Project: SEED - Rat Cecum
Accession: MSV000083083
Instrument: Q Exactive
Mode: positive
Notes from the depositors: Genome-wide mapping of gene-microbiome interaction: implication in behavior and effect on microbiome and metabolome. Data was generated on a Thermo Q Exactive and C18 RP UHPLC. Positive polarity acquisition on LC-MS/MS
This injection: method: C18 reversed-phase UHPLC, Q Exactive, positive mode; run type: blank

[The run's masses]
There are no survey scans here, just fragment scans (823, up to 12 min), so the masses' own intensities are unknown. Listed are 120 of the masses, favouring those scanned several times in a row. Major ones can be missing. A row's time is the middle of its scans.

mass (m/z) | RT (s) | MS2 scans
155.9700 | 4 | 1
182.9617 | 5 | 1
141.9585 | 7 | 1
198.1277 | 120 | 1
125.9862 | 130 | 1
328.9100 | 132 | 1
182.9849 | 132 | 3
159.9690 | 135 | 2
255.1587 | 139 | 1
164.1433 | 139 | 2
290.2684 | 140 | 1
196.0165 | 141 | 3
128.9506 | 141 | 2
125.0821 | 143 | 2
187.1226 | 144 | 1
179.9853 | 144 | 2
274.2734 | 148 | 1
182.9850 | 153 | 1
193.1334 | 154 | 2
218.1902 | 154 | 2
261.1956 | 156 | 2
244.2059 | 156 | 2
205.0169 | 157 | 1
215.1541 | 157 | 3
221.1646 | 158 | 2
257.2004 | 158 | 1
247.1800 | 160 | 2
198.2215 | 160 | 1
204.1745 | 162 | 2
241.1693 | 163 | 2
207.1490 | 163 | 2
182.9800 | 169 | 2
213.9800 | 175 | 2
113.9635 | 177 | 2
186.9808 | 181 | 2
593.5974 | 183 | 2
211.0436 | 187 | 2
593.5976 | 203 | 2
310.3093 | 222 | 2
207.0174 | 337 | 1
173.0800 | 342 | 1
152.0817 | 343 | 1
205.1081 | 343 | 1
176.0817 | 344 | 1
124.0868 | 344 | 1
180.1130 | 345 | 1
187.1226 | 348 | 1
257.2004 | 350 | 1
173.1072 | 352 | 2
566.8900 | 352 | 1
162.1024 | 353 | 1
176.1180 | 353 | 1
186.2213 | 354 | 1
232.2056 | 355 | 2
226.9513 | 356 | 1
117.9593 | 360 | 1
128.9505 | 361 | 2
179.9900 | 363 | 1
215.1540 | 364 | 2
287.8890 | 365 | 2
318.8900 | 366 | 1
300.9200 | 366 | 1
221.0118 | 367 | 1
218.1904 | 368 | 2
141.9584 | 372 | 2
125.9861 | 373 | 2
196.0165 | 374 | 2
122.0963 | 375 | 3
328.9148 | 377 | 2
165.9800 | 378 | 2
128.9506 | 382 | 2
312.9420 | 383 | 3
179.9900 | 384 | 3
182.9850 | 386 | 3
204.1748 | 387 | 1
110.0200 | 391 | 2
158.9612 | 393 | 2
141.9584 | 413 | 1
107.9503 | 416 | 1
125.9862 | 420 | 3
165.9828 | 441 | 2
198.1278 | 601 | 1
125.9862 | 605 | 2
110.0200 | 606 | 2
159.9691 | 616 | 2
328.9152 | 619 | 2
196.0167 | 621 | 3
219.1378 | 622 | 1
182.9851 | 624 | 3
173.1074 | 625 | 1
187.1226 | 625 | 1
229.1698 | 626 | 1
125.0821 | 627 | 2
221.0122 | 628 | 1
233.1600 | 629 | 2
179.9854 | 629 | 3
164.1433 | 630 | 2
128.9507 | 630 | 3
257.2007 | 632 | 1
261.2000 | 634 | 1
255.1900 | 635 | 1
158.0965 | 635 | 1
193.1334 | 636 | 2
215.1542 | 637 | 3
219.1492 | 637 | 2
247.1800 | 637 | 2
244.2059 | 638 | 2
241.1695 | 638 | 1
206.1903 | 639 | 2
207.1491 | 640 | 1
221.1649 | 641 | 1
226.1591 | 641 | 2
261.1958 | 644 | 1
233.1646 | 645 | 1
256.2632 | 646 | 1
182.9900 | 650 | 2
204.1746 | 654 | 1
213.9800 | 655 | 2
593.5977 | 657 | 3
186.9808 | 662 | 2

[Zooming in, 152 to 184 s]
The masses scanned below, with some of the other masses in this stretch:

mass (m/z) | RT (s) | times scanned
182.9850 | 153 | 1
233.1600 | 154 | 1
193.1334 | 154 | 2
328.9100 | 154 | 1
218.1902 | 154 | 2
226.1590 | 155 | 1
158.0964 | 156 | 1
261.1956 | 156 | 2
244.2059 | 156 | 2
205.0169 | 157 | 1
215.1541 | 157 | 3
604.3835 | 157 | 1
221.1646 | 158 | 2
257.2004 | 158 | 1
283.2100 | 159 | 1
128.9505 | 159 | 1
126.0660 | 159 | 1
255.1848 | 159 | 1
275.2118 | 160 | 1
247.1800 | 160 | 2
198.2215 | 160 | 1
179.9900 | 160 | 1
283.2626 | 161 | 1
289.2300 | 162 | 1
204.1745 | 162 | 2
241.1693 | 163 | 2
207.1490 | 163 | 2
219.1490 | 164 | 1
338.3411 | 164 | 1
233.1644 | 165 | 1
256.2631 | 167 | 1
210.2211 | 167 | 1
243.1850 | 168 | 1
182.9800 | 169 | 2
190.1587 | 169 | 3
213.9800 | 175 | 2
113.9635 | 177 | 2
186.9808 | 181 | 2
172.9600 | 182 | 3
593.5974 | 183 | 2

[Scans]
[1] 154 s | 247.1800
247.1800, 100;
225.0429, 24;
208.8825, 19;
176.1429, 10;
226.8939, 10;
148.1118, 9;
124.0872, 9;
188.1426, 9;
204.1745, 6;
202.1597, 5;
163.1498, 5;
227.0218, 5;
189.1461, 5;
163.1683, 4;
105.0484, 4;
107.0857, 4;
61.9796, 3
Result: Tentative composition C15H23N2O+. Another ion of the same compound would help confirm this.

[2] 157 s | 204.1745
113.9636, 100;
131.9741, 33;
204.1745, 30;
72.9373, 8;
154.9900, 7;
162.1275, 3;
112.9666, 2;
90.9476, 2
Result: Tentative composition C14H22N+. The call may need more than this one scan. Some main peaks are unassigned, so the spectrum may be mixed.

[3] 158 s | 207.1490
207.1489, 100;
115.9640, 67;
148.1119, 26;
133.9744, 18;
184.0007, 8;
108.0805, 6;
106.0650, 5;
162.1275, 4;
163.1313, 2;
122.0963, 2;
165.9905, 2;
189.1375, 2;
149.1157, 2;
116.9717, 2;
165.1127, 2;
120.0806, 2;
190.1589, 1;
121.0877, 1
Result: Tentative composition C12H19N2O+. The call may need more than this one scan.

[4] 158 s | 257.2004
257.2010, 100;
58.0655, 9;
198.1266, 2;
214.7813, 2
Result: Tentative composition C17H25N2+. Confidence 0.72.
Annotated peaks:
  58.0655 C3H8N+
  257.2010 precursor

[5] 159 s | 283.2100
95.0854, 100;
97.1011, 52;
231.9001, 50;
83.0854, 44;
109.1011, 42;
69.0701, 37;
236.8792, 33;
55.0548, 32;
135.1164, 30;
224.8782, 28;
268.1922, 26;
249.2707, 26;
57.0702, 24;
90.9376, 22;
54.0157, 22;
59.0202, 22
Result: No confident formula. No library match.

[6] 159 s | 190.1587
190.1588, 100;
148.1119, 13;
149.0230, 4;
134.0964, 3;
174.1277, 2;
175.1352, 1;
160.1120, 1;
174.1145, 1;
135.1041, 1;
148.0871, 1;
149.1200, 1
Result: The ion is C13H20N+. Confidence 1.00.
Annotated peaks:
  134.0964 C9H12N+
  148.1119 C10H14N+
  160.1120 C11H14N+
  174.1277 C12H16N+
  190.1588 precursor

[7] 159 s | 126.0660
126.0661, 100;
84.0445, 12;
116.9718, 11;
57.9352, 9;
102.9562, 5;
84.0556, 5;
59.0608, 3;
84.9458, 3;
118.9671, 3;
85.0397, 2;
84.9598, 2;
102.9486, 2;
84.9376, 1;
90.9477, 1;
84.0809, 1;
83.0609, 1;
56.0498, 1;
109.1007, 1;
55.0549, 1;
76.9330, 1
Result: C5H8N3O+; most likely C5H7N3O as [M+H]+. No structure assigned.

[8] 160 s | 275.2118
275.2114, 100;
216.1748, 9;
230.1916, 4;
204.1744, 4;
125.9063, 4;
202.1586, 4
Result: C17H27N2O+; most likely C17H26N2O as [M+H]+. No structure assigned. Confidence 0.77.
Annotated peaks:
  202.1586 C14H20N+
  204.1744 C14H22N+
  216.1748 C15H22N+
  275.2114 precursor

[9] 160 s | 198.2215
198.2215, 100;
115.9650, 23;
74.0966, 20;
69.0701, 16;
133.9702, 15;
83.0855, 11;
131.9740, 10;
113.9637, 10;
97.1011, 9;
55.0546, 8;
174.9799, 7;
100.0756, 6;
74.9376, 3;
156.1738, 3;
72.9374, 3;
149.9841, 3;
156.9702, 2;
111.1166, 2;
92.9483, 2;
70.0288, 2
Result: C13H28N+; most likely C13H27N as [M+H]+. No structure assigned.

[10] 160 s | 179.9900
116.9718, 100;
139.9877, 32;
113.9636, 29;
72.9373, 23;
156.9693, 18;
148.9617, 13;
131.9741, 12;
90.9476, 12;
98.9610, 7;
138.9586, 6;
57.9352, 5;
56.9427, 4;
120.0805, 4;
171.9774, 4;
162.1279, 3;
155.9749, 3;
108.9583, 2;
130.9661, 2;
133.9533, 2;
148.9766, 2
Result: Reads as inorganic or metal-containing ion. Confidence 0.80.

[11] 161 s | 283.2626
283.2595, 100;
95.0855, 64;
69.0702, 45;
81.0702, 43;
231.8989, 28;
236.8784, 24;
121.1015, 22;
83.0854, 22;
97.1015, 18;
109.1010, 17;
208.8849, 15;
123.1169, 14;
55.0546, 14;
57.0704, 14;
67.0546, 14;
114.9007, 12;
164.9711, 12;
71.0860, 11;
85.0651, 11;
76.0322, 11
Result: The ion is C18H35O2+. Confidence 1.00.
Annotated peaks:
  55.0546 C4H7+
  57.0704 C4H9+
  67.0546 C5H7+
  69.0702 C5H9+
  71.0860 C5H11+
  81.0702 C6H9+
  83.0854 C6H11+
  85.0651 C5H9O+
  95.0855 C7H11+
  97.1015 C7H13+
  109.1010 C8H13+
  121.1015 C9H13+
  123.1169 C9H15+

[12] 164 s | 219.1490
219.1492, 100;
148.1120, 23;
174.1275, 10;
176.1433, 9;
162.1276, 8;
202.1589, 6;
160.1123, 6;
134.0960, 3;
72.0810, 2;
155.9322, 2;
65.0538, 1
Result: C13H19N2O+; most likely C13H18N2O as [M+H]+. No structure assigned. Confidence 0.84.
Annotated peaks:
  72.0810 C4H10N+
  134.0960 C9H12N+
  148.1120 C10H14N+
  160.1123 C11H14N+
  162.1276 C11H16N+
  174.1275 C12H16N+
  176.1433 C12H18N+
  219.1492 precursor

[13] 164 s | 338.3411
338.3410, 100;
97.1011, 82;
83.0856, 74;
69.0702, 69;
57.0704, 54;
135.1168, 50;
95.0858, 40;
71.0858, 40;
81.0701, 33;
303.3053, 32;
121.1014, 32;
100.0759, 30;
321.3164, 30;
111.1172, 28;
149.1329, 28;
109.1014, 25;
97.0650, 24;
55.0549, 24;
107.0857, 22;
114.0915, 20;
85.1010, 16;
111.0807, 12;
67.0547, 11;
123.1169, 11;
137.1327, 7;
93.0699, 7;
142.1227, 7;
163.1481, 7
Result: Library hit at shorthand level: FA 22:1 amide | C22H43NO | [M+H]+. The chain is known only by its carbons and double bonds. Belongs to fatty acid amide.
Annotated peaks:
  55.0549 C4H7+
  57.0704 C4H9+
  67.0547 C5H7+
  69.0702 C5H9+
  71.0858 C5H11+
  81.0701 C6H9+
  83.0856 C6H11+
  85.1010 C6H13+
  93.0699 C7H9+
  95.0858 C7H11+
  97.0650 C6H9O+
  97.1011 C7H13+
  100.0759 C5H10NO+
  107.0857 C8H11+
  109.1014 C8H13+
  111.0807 C7H11O+
  111.1172 C8H15+
  114.0915 C6H12NO+
  121.1014 C9H13+
  123.1169 C9H15+
  135.1168 C10H15+
  137.1327 C10H17+
  142.1227 C8H16NO+
  149.1329 C11H17+
  163.1481 C12H19+
  303.3053 C22H39+
  321.3164 C22H41O+
  338.3410 precursor

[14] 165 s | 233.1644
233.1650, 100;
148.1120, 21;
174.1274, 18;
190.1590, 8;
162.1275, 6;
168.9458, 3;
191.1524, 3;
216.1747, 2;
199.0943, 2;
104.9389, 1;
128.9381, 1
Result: C14H21N2O+; most likely C14H20N2O as [M+H]+. No structure assigned. Confidence 0.78.
Annotated peaks:
  148.1120 C10H14N+
  162.1275 C11H16N+
  174.1274 C12H16N+
  190.1590 C13H20N+
  233.1650 precursor

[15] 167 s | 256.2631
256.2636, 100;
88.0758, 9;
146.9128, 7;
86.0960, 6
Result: C16H34NO+; most likely C16H33NO as [M+H]+. No structure assigned. Confidence 0.80.
Annotated peaks:
  86.0960 C5H12N+
  88.0758 C4H10NO+
  256.2636 precursor

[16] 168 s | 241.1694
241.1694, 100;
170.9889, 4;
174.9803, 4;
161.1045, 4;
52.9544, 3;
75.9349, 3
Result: The ion is C16H21N2+. This scan alone may not settle the call.

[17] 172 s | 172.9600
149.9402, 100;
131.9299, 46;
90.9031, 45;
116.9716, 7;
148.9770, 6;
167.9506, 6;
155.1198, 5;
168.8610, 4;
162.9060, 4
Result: Reads as inorganic or metal-containing ion. Confidence 0.80.

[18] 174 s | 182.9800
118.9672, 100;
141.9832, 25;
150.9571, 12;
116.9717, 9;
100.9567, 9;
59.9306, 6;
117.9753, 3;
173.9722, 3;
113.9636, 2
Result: Reads as inorganic or metal-containing ion. Confidence 0.80.

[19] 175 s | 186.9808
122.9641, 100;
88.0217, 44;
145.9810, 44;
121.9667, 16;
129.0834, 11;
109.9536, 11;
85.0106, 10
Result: Reads as inorganic or metal-containing ion. This scan alone may not settle the call. Confidence 0.78.

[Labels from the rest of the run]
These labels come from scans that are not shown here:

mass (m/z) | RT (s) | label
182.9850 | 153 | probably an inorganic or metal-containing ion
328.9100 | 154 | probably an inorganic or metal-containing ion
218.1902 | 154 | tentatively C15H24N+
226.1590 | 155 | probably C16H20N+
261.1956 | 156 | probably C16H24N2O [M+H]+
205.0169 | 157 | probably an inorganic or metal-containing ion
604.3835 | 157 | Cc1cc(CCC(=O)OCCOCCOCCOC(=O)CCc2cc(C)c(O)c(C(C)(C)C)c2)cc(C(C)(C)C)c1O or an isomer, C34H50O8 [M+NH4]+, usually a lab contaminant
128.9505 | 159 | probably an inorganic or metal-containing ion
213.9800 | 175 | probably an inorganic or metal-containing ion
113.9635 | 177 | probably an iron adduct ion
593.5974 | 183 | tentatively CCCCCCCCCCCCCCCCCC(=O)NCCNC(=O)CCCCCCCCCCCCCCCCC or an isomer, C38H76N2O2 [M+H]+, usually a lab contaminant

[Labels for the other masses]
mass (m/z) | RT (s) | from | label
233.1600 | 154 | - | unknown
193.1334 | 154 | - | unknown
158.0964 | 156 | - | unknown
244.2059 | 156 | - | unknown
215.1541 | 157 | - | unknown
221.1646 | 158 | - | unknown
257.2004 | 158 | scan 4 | tentatively C17H25N2+
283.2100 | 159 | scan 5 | unknown
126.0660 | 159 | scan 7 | probably C5H7N3O [M+H]+
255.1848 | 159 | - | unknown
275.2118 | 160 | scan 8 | probably C17H26N2O [M+H]+
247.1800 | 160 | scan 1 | tentatively C15H23N2O+
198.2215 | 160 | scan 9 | probably C13H27N [M+H]+
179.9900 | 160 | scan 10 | probably an inorganic or metal-containing ion
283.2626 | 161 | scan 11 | C18H35O2+
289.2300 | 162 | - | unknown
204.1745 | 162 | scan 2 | tentatively C14H22N+ (the spectrum may be mixed)
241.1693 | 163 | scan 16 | probably C16H21N2+
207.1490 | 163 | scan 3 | tentatively C12H19N2O+
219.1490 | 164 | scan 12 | probably C13H18N2O [M+H]+
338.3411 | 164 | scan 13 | putatively FA 22:1 amide, C22H43NO [M+H]+, usually a lab contaminant
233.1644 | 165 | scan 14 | probably C14H20N2O [M+H]+
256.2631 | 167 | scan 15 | probably C16H33NO [M+H]+
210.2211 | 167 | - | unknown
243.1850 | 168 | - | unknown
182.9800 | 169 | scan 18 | probably an inorganic or metal-containing ion
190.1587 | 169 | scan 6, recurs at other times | C13H20N+ (perhaps background, or a peak's tail)
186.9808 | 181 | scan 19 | probably an inorganic or metal-containing ion
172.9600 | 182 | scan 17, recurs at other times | probably an inorganic or metal-containing ion (perhaps background, or a peak's tail)